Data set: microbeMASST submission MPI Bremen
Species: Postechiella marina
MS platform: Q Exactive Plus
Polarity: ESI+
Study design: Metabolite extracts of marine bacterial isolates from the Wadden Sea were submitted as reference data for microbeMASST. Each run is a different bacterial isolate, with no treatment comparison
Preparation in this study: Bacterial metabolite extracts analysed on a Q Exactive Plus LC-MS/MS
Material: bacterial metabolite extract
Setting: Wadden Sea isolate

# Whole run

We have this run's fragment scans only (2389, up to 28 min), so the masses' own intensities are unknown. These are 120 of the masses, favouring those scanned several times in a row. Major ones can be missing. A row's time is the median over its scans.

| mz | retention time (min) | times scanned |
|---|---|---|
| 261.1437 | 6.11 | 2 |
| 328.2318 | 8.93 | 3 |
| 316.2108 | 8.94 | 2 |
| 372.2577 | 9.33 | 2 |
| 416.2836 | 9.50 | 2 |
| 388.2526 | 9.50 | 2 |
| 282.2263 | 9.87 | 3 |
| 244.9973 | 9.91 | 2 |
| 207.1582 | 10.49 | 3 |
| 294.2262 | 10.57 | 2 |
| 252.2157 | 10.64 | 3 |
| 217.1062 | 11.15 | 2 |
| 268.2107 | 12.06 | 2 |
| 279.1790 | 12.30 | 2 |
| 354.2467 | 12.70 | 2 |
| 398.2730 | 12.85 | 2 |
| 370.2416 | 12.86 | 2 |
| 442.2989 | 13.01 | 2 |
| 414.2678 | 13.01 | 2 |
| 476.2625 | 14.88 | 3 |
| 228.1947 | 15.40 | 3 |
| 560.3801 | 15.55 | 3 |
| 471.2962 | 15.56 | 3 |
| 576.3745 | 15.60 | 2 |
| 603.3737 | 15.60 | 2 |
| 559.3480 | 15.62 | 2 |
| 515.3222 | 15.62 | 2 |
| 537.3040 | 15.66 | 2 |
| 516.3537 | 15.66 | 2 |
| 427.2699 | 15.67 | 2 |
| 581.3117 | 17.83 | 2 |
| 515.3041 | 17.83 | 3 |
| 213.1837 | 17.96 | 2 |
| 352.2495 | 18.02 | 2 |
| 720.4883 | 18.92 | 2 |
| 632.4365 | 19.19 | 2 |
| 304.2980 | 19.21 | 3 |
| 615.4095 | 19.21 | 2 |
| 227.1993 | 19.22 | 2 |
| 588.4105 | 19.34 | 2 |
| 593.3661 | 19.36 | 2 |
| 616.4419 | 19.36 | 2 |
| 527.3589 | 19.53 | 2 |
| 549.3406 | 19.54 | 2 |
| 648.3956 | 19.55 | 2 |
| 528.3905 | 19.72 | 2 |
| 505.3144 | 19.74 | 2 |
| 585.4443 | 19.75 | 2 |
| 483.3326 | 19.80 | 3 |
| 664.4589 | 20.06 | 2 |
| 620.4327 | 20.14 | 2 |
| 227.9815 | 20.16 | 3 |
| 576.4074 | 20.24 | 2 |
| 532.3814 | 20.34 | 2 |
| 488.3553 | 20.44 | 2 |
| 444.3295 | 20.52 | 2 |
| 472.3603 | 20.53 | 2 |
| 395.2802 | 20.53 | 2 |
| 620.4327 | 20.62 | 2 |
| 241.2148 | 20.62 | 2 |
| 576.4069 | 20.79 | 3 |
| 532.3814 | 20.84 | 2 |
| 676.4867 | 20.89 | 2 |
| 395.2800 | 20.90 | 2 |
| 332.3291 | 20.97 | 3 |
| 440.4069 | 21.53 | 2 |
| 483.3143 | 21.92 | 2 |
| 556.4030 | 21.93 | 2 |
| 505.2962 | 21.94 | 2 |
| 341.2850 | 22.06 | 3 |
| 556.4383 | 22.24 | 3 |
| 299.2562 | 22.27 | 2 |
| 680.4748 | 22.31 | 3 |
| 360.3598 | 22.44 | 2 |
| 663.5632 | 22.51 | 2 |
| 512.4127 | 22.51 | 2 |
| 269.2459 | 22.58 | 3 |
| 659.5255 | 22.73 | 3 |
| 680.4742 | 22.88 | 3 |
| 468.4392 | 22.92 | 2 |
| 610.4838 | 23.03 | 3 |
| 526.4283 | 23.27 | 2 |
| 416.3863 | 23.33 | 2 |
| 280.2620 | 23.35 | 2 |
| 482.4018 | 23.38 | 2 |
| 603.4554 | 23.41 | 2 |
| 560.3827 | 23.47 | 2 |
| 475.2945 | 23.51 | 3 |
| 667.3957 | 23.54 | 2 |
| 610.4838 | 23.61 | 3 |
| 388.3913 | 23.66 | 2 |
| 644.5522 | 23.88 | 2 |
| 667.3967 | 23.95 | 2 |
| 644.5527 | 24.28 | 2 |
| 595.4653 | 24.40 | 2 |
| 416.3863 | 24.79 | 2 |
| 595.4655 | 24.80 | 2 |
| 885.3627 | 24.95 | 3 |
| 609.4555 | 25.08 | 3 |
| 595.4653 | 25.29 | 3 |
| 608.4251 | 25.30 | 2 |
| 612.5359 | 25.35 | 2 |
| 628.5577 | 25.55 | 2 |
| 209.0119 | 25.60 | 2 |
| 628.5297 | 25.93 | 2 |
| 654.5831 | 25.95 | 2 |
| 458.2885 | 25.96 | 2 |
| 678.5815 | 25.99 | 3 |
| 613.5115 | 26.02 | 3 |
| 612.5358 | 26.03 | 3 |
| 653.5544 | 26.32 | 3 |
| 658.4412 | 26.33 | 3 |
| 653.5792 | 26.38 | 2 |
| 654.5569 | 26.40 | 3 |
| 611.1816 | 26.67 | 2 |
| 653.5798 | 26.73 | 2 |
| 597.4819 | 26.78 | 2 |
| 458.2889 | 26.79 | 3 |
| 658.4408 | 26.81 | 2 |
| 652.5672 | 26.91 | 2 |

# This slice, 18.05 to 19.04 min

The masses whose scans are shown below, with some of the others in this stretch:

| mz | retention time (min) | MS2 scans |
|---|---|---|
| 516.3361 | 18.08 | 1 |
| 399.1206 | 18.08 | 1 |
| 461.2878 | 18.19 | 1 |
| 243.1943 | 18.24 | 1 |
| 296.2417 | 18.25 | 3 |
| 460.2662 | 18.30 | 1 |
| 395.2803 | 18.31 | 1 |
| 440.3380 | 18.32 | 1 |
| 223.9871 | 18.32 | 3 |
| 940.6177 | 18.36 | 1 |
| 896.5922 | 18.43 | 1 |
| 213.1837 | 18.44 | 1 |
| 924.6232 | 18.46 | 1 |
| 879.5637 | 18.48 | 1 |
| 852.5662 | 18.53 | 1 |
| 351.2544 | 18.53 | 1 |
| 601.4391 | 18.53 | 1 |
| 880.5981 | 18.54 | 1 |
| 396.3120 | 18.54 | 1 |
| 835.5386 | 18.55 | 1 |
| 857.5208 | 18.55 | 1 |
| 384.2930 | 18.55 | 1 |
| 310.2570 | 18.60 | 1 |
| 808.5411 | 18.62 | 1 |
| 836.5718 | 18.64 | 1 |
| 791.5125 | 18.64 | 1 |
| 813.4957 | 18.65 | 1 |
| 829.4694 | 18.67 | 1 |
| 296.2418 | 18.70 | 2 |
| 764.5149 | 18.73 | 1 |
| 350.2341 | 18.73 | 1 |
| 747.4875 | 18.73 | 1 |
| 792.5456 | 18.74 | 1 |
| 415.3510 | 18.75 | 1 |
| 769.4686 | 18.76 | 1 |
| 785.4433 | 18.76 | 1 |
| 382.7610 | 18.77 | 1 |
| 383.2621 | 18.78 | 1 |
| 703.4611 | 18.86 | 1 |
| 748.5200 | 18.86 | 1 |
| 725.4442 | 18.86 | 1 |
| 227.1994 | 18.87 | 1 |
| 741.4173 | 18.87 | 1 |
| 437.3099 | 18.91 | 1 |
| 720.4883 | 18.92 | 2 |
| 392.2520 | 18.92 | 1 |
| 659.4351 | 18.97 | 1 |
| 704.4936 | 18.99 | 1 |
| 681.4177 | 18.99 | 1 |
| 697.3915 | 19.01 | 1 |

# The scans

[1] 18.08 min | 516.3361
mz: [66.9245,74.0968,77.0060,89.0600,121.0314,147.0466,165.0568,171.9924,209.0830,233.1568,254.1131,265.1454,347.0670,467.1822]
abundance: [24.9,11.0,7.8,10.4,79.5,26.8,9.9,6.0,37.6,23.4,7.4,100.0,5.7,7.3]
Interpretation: Fragments with one fitting formula: 89.0600 C4H9O2+, 74.0968 C4H12N+. No confident formula. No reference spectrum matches.

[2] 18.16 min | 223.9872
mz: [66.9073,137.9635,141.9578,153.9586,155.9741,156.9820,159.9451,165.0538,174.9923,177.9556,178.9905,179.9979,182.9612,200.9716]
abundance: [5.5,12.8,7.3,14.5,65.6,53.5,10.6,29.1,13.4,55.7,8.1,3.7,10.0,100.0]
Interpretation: Likely inorganic or metal-containing ion. (p = 0.80)

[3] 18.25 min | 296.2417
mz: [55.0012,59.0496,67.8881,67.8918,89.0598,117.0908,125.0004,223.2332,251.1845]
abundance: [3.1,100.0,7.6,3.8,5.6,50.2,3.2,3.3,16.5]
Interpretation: Likely formula C14H30O5 ([M+NH4]+, ion C14H34NO5+). (p = 0.70).
Fragment ions: 59.0496 C3H7O+; 89.0598 C4H9O2+; 117.0908 C6H13O2+; 251.1845 C12H27O5+ loss of C2H7N
Candidates for C14H30O5 [M+NH4]+, with the chance of each: CCOCC(C)OCC(C)OCC(C)OCC(C)O: 0.27; 2-[2-[2-(2-ethoxypropoxy)propoxy]propoxy]propan-1-ol, CCOC(C)COC(C)COC(C)COC(C)CO: 0.08; CCOCCCOCCCOCCCOCCCO (in silico): 0.03; none of these: 0.62

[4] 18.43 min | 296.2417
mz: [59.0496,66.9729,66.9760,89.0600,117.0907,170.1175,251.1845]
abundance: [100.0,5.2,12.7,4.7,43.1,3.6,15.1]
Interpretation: Likely formula C14H30O5 ([M+NH4]+, ion C14H34NO5+). (p = 0.70).
Fragment ions: 59.0496 C3H7O+; 89.0600 C4H9O2+; 117.0907 C6H13O2+; 251.1845 C12H27O5+ loss of C2H7N
Candidates for C14H30O5 [M+NH4]+, with the chance of each: CCOCC(C)OCC(C)OCC(C)OCC(C)O: 0.27; 2-[2-[2-(2-ethoxypropoxy)propoxy]propoxy]propan-1-ol, CCOC(C)COC(C)COC(C)COC(C)CO: 0.08; CCOCCCOCCCOCCCOCCCO (in silico): 0.03; none of these: 0.62

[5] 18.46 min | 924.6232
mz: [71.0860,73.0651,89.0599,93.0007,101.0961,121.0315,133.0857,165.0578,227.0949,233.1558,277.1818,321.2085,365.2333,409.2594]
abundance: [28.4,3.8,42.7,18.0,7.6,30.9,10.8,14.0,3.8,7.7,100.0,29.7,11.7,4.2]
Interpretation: Fragments with one fitting formula: 101.0961 C6H13O+, 89.0599 C4H9O2+, 71.0860 C5H11+. Commonly read as 89.0599 (polyethylene glycol unit), though other structures fit. No confident formula. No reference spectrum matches.

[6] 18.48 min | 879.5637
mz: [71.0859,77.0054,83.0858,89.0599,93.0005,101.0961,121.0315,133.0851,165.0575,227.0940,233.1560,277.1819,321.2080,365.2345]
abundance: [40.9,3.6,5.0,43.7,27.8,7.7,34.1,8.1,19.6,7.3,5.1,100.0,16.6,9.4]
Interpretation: Fragments with one fitting formula: 101.0961 C6H13O+, 89.0599 C4H9O2+, 83.0858 C6H11+, 71.0859 C5H11+. Commonly read as 89.0599 (polyethylene glycol unit), though other structures fit. No confident formula. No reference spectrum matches.

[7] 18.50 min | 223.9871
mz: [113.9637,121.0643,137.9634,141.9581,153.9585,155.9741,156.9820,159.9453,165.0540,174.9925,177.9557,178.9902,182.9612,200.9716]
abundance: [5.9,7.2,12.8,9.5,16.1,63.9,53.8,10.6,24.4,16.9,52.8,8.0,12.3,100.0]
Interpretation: Likely inorganic or metal-containing ion. (p = 0.80)

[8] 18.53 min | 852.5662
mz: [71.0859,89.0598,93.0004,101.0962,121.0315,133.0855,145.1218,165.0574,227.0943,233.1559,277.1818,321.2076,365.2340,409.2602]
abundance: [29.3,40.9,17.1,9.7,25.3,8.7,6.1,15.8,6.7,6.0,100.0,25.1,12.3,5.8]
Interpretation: Fragments with one fitting formula: 101.0962 C6H13O+, 89.0598 C4H9O2+, 71.0859 C5H11+. Commonly read as 89.0598 (polyethylene glycol unit), though other structures fit. No confident formula. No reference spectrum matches.

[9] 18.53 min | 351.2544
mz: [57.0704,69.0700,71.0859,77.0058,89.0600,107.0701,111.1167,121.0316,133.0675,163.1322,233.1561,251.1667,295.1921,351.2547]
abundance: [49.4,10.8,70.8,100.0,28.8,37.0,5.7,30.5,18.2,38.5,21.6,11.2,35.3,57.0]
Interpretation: Tentative composition C18H39O4S+. (p = 0.58).
Fragment ions: 57.0704 C4H9+; 69.0700 C5H9+; 71.0859 C5H11+; 77.0058 C2H5OS+; 107.0701 C4H11O3+; 111.1167 C8H15+; 121.0316 C4H9O2S+; 133.0675 C6H13OS+; 163.1322 C8H19O3+; 233.1561 C12H25O2S+; 251.1667 C12H27O3S+; 295.1921 C14H31O4S+ loss of C4H8; 351.2547 C18H39O4S+ (precursor)

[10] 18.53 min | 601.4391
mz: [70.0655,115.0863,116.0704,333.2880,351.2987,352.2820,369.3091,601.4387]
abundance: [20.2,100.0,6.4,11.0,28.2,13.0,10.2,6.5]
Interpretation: Fragments with one fitting formula: 116.0704 C5H10NO2+, 115.0863 C5H11N2O+, 70.0655 C4H8N+. Commonly read as 70.0655 (proline immonium), though other structures fit. Ranked ion formulas (unconfirmed): C32H61N2O8+ 0.12. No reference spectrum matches.

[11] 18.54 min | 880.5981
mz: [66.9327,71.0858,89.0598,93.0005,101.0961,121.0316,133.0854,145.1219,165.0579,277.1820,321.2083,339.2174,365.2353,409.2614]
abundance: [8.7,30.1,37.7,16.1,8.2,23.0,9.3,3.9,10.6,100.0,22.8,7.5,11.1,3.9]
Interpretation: Fragments with one fitting formula: 101.0961 C6H13O+, 89.0598 C4H9O2+, 71.0858 C5H11+. Commonly read as 89.0598 (polyethylene glycol unit), though other structures fit. No confident formula. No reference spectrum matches.

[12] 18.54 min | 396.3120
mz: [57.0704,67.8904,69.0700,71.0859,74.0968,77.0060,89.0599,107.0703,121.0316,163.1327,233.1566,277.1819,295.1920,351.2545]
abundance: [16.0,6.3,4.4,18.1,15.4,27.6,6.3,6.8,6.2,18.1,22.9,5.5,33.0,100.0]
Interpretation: Precursor loses C2H7N to 351.2545. Fragments with one fitting formula: 163.1327 C8H19O3+, 107.0703 C4H11O3+, 89.0599 C4H9O2+, 74.0968 C4H12N+, 71.0859 C5H11+, 57.0704 C4H9+. No confident formula. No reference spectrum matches.

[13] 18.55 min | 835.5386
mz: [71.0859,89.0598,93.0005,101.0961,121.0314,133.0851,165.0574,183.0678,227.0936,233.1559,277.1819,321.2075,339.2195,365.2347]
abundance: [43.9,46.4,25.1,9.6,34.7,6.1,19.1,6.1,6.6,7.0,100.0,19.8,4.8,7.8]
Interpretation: Fragments with one fitting formula: 101.0961 C6H13O+, 89.0598 C4H9O2+, 71.0859 C5H11+. Commonly read as 89.0598 (polyethylene glycol unit), though other structures fit. No confident formula. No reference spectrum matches.

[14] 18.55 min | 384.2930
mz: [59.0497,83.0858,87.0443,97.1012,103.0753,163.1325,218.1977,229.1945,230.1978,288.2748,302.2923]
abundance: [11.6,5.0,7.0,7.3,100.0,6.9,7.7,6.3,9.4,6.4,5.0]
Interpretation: Likely formula C18H38O7 ([M+NH4]+, ion C18H42NO7+). (p = 0.87).
Fragment ions: 59.0497 C3H7O+; 83.0858 C6H11+; 87.0443 C4H7O2+; 97.1012 C7H13+; 103.0753 C5H11O2+; 163.1325 C8H19O3+
Candidates for C18H38O7 [M+NH4]+, with the chance of each: CCCCOCCOCCOCOCOCCOCCOCCCC (in silico): 0.21; none of these: 0.79

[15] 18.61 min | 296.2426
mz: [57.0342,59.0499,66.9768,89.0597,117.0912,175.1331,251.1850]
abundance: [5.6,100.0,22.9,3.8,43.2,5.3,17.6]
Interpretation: Likely formula C14H30O5 ([M+NH4]+, ion C14H34NO5+). (p = 0.71).
Fragment ions: 57.0342 C3H5O+; 59.0499 C3H7O+; 117.0912 C6H13O2+; 251.1850 C12H27O5+ loss of C2H7N
Candidates for C14H30O5 [M+NH4]+, with the chance of each: CCOCC(C)OCC(C)OCC(C)OCC(C)O: 0.27; 2-[2-[2-(2-ethoxypropoxy)propoxy]propoxy]propan-1-ol, CCOC(C)COC(C)COC(C)COC(C)CO: 0.08; CCOCCCOCCCOCCCOCCCO (in silico): 0.03; none of these: 0.62

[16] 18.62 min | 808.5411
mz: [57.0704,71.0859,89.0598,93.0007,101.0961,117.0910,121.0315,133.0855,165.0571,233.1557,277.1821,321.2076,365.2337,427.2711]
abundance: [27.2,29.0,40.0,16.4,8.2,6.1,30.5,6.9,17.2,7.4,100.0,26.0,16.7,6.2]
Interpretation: Fragments with one fitting formula: 117.0910 C6H13O2+, 101.0961 C6H13O+, 89.0598 C4H9O2+, 71.0859 C5H11+, 57.0704 C4H9+. Commonly read as 89.0598 (polyethylene glycol unit), though other structures fit. No confident formula. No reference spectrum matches.

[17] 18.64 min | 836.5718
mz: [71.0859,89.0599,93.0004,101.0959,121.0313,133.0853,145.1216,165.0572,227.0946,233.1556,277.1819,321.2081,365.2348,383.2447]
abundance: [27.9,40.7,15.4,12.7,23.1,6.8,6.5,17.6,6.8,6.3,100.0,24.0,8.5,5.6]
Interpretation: Fragments with one fitting formula: 89.0599 C4H9O2+, 71.0859 C5H11+. Commonly read as 89.0599 (polyethylene glycol unit), though other structures fit. No confident formula. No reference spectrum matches.

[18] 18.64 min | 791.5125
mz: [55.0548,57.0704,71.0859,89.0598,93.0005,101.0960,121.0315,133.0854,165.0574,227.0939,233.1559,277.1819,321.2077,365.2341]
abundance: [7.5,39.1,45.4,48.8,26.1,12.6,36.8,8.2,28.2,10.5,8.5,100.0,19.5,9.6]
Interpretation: Fragments with one fitting formula: 101.0960 C6H13O+, 89.0598 C4H9O2+, 71.0859 C5H11+, 57.0704 C4H9+, 55.0548 C4H7+. Commonly read as 89.0598 (polyethylene glycol unit), though other structures fit. No confident formula. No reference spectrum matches.

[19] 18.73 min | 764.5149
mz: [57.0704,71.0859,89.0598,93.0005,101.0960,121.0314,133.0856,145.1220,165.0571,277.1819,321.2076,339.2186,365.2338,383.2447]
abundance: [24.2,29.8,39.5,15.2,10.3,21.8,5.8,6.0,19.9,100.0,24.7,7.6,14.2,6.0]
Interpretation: Tentative composition C36H78NO13S+. (p = 0.51).
Fragment ions: 57.0704 C4H9+; 71.0859 C5H11+; 89.0598 C4H9O2+; 93.0005 C2H5O2S+; 101.0960 C6H13O+; 121.0314 C4H9O2S+; 133.0856 C6H13O3+; 145.1220 C8H17O2+; 165.0571 C6H13O3S+; 277.1819 C14H29O3S+; 321.2076 C16H33O4S+; 339.2186 C16H35O5S+; 365.2338 C18H37O5S+; 383.2447 C18H39O6S+

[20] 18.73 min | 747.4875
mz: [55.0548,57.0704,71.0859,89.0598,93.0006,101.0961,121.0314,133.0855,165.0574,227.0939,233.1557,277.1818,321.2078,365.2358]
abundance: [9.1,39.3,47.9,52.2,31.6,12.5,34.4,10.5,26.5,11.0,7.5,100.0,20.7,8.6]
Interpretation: Fragments with one fitting formula: 101.0961 C6H13O+, 89.0598 C4H9O2+, 71.0859 C5H11+, 57.0704 C4H9+, 55.0548 C4H7+. Commonly read as 89.0598 (polyethylene glycol unit), though other structures fit. No confident formula. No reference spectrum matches.

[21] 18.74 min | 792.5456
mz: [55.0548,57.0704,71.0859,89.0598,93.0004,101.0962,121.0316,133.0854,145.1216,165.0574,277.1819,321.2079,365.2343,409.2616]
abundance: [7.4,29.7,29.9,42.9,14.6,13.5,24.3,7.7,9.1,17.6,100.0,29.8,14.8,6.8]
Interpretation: Fragments with one fitting formula: 101.0962 C6H13O+, 89.0598 C4H9O2+, 71.0859 C5H11+, 57.0704 C4H9+, 55.0548 C4H7+. Commonly read as 89.0598 (polyethylene glycol unit), though other structures fit. No confident formula. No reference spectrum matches.

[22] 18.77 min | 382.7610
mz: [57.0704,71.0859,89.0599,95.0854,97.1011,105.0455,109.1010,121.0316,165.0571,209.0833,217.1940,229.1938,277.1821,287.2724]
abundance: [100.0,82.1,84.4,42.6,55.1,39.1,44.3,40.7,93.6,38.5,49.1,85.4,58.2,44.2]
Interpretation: Fragments with one fitting formula: 109.1010 C8H13+, 97.1011 C7H13+, 95.0854 C7H11+, 89.0599 C4H9O2+, 71.0859 C5H11+, 57.0704 C4H9+. Commonly read as 89.0599 (polyethylene glycol unit), though other structures fit. No confident formula. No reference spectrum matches.

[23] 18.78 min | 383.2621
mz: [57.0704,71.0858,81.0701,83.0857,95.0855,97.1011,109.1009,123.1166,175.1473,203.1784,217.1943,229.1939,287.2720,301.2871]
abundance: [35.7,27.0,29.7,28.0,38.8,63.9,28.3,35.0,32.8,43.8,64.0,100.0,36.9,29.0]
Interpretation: Fragments with one fitting formula: 123.1166 C9H15+, 109.1009 C8H13+, 97.1011 C7H13+, 95.0855 C7H11+, 83.0857 C6H11+, 81.0701 C6H9+, 71.0858 C5H11+, 57.0704 C4H9+. No confident formula. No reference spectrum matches.

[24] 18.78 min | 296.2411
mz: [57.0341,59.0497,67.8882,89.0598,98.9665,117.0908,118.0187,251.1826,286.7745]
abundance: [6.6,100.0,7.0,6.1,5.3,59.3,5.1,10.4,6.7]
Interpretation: Likely formula C14H30O5 ([M+NH4]+, ion C14H34NO5+). (p = 0.70).
Fragment ions: 57.0341 C3H5O+; 59.0497 C3H7O+; 89.0598 C4H9O2+; 117.0908 C6H13O2+
Candidates for C14H30O5 [M+NH4]+, with the chance of each: CCOCC(C)OCC(C)OCC(C)OCC(C)O: 0.27; 2-[2-[2-(2-ethoxypropoxy)propoxy]propoxy]propan-1-ol, CCOC(C)COC(C)COC(C)COC(C)CO: 0.08; CCOCCCOCCCOCCCOCCCO (in silico): 0.03; none of these: 0.62

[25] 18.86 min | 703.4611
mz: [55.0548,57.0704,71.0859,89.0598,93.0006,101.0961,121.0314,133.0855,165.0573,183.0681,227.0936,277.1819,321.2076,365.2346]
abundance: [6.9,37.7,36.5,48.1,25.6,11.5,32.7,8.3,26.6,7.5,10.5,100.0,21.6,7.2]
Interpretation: Fragments with one fitting formula: 101.0961 C6H13O+, 89.0598 C4H9O2+, 71.0859 C5H11+, 57.0704 C4H9+, 55.0548 C4H7+. Commonly read as 89.0598 (polyethylene glycol unit), though other structures fit. No confident formula. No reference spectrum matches.

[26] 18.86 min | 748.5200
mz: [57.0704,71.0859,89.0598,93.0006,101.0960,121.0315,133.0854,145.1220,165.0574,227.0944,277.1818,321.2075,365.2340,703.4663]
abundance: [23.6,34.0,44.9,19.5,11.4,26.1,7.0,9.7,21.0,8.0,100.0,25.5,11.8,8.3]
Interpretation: Fragments with one fitting formula: 101.0960 C6H13O+, 89.0598 C4H9O2+, 71.0859 C5H11+, 57.0704 C4H9+. Commonly read as 89.0598 (polyethylene glycol unit), though other structures fit. No confident formula. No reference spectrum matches.

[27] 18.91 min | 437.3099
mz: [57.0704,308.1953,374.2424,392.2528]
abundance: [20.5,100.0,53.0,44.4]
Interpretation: Tentative composition C23H41N4O4+. (p = 0.54).
Fragment ions: 57.0704 C4H9+; 308.1953 C16H26N3O3+; 374.2424 C21H32N3O3+; 392.2528 C21H34N3O4+ loss of C2H7N

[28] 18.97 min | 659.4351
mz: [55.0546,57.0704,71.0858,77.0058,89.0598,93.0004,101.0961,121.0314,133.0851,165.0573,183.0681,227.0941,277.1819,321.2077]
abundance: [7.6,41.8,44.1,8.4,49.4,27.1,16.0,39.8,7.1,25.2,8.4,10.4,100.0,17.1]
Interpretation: Tentative composition C32H67O11S+. (p = 0.51).
Fragment ions: 55.0546 C4H7+; 57.0704 C4H9+; 71.0858 C5H11+; 77.0058 C2H5OS+; 89.0598 C4H9O2+; 93.0004 C2H5O2S+; 101.0961 C6H13O+; 121.0314 C4H9O2S+; 133.0851 C6H13O3+; 165.0573 C6H13O3S+; 183.0681 C6H15O4S+; 227.0941 C8H19O5S+; 277.1819 C14H29O3S+; 321.2077 C16H33O4S+

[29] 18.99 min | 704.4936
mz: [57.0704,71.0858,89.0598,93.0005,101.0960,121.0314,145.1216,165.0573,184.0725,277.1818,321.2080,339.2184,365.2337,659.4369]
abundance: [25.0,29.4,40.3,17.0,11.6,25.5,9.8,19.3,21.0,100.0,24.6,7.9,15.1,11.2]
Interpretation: Precursor loses C2H7N to 659.4369. Fragments with one fitting formula: 101.0960 C6H13O+, 89.0598 C4H9O2+, 71.0858 C5H11+, 57.0704 C4H9+. Commonly read as 89.0598 (polyethylene glycol unit), though other structures fit. No confident formula. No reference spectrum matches.

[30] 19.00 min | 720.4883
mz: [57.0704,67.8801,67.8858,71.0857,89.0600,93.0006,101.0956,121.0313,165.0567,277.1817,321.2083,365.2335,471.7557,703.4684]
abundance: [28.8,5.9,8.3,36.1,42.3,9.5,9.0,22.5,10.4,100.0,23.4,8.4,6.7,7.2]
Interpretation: Tentative composition C34H74NO12S+. (p = 0.64).
Fragment ions: 57.0704 C4H9+; 71.0857 C5H11+; 89.0600 C4H9O2+; 93.0006 C2H5O2S+; 101.0956 C6H13O+; 121.0313 C4H9O2S+; 277.1817 C14H29O3S+; 321.2083 C16H33O4S+; 703.4684 C34H71O12S+ loss of NH3
Candidates for C34H70O12S [M+NH4]+, with the chance of each: CCCCCCCCCCS(=O)(=O)CCOCCOCCOCCOCCOCCOCCOCCOCCOCCOCCCC (in silico): 0.06; CCCCCCCCS(=O)(=O)CCCCOCCOCCOCCOCCOCCOCCOCCOCCOCCOCCCC (in silico): 0.05; CCCCCCCCCCCCS(=O)(=O)OCCOCCOCCOCCOCCOCCOCCOCCOCCOCCCC (in silico): 0.04; none of these: 0.85

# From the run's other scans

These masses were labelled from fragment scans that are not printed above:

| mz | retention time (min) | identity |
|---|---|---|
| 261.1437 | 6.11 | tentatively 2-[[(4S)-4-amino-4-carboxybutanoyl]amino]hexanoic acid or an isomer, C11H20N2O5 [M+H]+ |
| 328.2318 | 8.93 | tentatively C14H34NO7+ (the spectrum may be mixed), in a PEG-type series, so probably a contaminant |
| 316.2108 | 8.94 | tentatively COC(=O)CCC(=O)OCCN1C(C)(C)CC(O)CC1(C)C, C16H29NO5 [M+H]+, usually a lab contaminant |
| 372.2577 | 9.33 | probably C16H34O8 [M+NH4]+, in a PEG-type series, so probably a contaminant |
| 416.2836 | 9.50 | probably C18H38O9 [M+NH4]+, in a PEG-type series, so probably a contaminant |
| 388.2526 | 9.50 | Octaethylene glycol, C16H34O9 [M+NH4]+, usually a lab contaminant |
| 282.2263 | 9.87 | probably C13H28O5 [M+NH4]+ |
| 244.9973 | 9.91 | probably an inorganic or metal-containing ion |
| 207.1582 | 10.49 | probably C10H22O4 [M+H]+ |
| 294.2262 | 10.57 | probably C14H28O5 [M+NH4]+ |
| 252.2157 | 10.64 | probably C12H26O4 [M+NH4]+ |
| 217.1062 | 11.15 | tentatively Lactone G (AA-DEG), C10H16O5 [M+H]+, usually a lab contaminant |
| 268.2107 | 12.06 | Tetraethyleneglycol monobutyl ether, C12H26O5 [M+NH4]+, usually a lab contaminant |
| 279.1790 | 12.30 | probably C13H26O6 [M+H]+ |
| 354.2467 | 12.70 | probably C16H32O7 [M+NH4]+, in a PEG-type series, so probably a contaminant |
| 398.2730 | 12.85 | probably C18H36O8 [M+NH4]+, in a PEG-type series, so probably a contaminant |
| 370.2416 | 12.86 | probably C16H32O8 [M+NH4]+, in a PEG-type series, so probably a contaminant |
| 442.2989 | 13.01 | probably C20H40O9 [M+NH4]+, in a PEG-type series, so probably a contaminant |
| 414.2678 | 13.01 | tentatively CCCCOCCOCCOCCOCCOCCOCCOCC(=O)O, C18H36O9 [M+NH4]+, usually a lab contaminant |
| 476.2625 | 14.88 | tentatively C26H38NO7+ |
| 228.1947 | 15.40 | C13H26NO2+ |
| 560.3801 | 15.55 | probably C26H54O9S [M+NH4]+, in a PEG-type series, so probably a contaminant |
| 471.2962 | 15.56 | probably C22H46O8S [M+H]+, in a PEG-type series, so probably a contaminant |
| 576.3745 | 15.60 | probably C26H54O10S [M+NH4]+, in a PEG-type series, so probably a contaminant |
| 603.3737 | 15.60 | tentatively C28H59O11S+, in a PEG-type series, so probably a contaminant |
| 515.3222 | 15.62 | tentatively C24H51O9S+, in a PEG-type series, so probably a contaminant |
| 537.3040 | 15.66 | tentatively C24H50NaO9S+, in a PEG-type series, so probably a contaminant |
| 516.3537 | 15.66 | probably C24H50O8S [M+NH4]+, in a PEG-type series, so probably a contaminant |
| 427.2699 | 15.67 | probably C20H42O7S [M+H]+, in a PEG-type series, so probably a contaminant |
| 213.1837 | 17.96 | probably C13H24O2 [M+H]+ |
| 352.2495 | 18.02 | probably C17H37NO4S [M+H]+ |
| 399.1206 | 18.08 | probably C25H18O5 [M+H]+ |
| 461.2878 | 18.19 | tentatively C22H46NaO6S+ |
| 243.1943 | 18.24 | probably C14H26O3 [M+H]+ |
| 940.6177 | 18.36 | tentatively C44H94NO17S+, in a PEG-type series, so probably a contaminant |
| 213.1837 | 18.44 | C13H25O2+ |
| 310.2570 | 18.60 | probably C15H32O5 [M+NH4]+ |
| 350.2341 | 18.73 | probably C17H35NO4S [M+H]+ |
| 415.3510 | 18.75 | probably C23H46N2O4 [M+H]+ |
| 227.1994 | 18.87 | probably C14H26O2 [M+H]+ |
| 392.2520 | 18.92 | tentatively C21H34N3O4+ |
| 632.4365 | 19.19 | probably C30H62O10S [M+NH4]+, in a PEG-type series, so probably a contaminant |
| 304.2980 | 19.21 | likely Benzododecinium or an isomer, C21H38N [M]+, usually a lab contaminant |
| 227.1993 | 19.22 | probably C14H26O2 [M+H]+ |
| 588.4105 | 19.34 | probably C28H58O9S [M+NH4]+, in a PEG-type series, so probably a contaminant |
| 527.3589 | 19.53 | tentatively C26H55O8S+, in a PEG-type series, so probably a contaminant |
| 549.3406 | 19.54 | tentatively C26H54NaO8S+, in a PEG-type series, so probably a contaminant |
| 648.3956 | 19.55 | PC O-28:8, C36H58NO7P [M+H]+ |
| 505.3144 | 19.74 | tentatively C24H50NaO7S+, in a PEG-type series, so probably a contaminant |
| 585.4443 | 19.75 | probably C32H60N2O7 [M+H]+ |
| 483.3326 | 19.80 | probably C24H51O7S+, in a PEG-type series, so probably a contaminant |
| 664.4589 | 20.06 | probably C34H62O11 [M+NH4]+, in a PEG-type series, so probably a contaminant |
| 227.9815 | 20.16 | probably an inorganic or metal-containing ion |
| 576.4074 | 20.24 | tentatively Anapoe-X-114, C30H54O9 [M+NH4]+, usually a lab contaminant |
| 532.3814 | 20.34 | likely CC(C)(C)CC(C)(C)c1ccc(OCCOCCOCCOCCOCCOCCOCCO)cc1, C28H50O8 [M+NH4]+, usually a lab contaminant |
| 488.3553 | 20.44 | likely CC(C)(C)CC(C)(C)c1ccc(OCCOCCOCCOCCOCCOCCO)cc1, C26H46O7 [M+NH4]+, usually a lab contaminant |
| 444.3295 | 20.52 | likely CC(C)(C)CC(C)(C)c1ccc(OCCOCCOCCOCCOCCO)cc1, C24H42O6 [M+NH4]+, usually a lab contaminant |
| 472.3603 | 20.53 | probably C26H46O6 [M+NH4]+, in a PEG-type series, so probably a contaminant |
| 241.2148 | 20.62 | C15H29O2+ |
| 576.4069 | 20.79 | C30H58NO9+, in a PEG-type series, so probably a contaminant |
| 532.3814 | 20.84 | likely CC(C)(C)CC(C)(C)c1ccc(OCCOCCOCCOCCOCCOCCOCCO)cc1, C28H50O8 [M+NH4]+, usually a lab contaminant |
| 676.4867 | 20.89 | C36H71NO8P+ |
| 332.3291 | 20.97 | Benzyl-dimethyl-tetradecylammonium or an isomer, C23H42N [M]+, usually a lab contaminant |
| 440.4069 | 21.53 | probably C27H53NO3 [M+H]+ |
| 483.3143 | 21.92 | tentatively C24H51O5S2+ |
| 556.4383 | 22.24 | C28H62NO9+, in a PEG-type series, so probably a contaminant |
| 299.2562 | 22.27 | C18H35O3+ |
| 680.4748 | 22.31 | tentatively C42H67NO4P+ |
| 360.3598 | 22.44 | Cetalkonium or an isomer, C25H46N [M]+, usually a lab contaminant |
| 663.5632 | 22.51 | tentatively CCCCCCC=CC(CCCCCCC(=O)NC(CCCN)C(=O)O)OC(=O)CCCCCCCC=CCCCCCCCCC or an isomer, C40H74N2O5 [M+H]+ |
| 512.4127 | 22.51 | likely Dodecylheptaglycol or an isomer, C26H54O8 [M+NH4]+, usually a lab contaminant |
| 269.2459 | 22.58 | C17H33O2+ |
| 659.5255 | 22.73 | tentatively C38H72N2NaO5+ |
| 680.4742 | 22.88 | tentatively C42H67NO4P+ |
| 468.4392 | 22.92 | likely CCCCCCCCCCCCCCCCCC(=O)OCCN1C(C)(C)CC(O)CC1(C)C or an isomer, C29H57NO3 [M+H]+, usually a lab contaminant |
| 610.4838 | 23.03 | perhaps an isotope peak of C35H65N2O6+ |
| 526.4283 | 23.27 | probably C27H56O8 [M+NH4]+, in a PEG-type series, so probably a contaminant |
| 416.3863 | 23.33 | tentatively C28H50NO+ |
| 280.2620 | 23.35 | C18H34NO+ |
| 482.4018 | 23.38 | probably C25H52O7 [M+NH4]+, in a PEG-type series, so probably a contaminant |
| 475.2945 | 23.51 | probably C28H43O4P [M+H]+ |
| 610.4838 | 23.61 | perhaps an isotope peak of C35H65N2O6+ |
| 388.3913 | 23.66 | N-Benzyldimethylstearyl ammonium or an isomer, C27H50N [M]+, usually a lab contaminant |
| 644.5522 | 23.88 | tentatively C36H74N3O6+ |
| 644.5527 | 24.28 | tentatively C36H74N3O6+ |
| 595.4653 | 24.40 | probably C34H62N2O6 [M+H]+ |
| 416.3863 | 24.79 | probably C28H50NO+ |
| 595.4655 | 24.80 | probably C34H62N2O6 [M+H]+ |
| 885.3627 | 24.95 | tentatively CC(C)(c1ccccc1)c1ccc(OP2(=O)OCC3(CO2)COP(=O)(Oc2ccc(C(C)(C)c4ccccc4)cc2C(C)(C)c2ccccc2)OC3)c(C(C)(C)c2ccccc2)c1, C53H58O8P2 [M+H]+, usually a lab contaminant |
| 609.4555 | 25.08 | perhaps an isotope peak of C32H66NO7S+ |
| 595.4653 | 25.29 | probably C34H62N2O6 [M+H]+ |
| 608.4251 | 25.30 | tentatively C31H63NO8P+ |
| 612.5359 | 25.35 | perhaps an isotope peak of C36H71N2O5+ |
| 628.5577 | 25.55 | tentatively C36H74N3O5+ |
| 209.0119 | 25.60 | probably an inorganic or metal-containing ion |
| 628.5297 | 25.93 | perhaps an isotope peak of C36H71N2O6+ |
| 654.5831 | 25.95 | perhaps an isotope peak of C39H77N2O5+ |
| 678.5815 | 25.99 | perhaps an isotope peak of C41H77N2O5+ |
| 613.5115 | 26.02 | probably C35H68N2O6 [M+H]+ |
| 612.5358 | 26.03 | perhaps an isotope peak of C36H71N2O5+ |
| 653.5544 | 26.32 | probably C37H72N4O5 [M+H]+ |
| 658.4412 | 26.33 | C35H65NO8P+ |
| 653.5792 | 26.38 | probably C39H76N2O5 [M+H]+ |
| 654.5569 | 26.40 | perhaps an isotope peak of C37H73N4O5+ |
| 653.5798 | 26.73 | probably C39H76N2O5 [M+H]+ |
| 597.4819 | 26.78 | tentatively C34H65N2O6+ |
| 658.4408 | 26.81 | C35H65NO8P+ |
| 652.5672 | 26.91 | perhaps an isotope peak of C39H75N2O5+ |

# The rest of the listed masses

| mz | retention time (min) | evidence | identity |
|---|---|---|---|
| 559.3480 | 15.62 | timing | probably [M+H]+ of the molecule that gives 576.3745 (C26H54O10S), in a PEG-type series, so probably a contaminant |
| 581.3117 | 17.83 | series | probably a PEG-type polymer or detergent, one of a series 44.026 Da apart in neutral mass |
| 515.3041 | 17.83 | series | probably a PEG-type polymer or detergent, one of a series 44.026 Da apart in neutral mass |
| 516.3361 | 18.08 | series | probably a PEG-type polymer or detergent, one of a series 44.026 Da apart in neutral mass |
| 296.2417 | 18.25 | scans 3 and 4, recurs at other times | probably C14H30O5 [M+NH4]+ (perhaps background, or a peak's tail) |
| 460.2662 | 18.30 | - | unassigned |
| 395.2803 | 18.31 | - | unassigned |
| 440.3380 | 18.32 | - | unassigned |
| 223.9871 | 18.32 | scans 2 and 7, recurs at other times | probably an inorganic or metal-containing ion (perhaps background, or a peak's tail) |
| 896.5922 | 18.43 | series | probably a PEG-type polymer or detergent, one of a series 44.026 Da apart in neutral mass |
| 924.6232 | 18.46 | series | probably a PEG-type polymer or detergent, one of a series 44.026 Da apart in neutral mass |
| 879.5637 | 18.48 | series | probably a PEG-type polymer or detergent, one of a series 44.026 Da apart in neutral mass |
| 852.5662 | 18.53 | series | probably a PEG-type polymer or detergent, one of a series 44.026 Da apart in neutral mass |
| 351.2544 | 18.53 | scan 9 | tentatively C18H39O4S+ |
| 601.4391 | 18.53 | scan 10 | unassigned |
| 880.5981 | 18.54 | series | probably a PEG-type polymer or detergent, one of a series 44.026 Da apart in neutral mass |
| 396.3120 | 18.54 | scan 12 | unassigned |
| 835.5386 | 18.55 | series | probably a PEG-type polymer or detergent, one of a series 44.026 Da apart in neutral mass |
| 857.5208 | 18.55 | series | probably a PEG-type polymer or detergent, one of a series 44.026 Da apart in neutral mass |
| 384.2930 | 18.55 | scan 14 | probably C18H38O7 [M+NH4]+ |
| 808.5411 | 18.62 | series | probably a PEG-type polymer or detergent, one of a series 44.026 Da apart in neutral mass |
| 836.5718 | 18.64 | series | probably a PEG-type polymer or detergent, one of a series 44.026 Da apart in neutral mass |
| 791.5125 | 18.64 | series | probably a PEG-type polymer or detergent, one of a series 44.026 Da apart in neutral mass |
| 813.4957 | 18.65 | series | probably a PEG-type polymer or detergent, one of a series 44.026 Da apart in neutral mass |
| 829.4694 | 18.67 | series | probably a PEG-type polymer or detergent, one of a series 44.026 Da apart in neutral mass |
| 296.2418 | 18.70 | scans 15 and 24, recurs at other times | probably C14H30O5 [M+NH4]+ (perhaps background, or a peak's tail) |
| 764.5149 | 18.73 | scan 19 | tentatively C36H78NO13S+, in a PEG-type series, so probably a contaminant |
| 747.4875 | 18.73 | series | probably a PEG-type polymer or detergent, one of a series 44.026 Da apart in neutral mass |
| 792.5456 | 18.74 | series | probably a PEG-type polymer or detergent, one of a series 44.026 Da apart in neutral mass |
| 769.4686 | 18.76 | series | probably a PEG-type polymer or detergent, one of a series 44.026 Da apart in neutral mass |
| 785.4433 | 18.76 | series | probably a PEG-type polymer or detergent, one of a series 44.026 Da apart in neutral mass |
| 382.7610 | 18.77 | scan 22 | unassigned |
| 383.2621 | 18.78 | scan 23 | unassigned |
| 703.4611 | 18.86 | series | probably a PEG-type polymer or detergent, one of a series 44.026 Da apart in neutral mass |
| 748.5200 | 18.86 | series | probably a PEG-type polymer or detergent, one of a series 44.026 Da apart in neutral mass |
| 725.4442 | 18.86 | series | probably a PEG-type polymer or detergent, one of a series 44.026 Da apart in neutral mass |
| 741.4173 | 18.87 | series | probably a PEG-type polymer or detergent, one of a series 44.026 Da apart in neutral mass |
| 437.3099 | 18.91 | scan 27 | tentatively C23H41N4O4+ |
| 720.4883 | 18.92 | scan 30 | tentatively C34H74NO12S+, in a PEG-type series, so probably a contaminant |
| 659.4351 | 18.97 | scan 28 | tentatively C32H67O11S+, in a PEG-type series, so probably a contaminant |
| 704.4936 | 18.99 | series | probably a PEG-type polymer or detergent, one of a series 44.026 Da apart in neutral mass |
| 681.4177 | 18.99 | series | probably a PEG-type polymer or detergent, one of a series 44.026 Da apart in neutral mass |
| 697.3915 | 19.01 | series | probably a PEG-type polymer or detergent, one of a series 44.026 Da apart in neutral mass |
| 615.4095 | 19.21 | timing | probably [M+H]+ of the molecule that gives 632.4365 (C30H62O10S), in a PEG-type series, so probably a contaminant |
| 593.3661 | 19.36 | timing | probably [M+Na]+ of the molecule that gives 588.4105 (C28H58O9S), in a PEG-type series, so probably a contaminant |
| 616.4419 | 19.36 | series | probably a PEG-type polymer or detergent, one of a series 44.026 Da apart in neutral mass |
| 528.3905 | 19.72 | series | probably a PEG-type polymer or detergent, one of a series 44.026 Da apart in neutral mass |
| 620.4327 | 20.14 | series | probably a PEG-type polymer or detergent, one of a series 44.026 Da apart in neutral mass |
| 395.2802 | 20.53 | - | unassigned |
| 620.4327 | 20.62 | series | probably a PEG-type polymer or detergent, one of a series 44.026 Da apart in neutral mass |
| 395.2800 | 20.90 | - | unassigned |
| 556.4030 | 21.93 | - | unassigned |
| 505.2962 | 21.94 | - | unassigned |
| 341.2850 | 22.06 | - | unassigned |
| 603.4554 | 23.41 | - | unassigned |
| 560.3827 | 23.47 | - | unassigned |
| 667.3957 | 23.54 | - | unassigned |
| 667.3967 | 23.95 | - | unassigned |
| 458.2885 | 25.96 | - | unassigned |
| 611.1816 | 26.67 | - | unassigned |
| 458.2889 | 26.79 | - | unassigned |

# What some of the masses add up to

- At 15.60 min, 2 masses probably come from one molecule, C26H54O10S, in a PEG-type series, so probably a contaminant: 576.3745 [M+NH4]+ and 559.3480 [M+H]+.
- At 19.19 min, 2 masses probably come from one molecule, C30H62O10S, in a PEG-type series, so probably a contaminant: 632.4365 [M+NH4]+ and 615.4095 [M+H]+.
- At 19.34 min, 2 masses probably come from one molecule, C28H58O9S, in a PEG-type series, so probably a contaminant: 588.4105 [M+NH4]+ and 593.3661 [M+Na]+.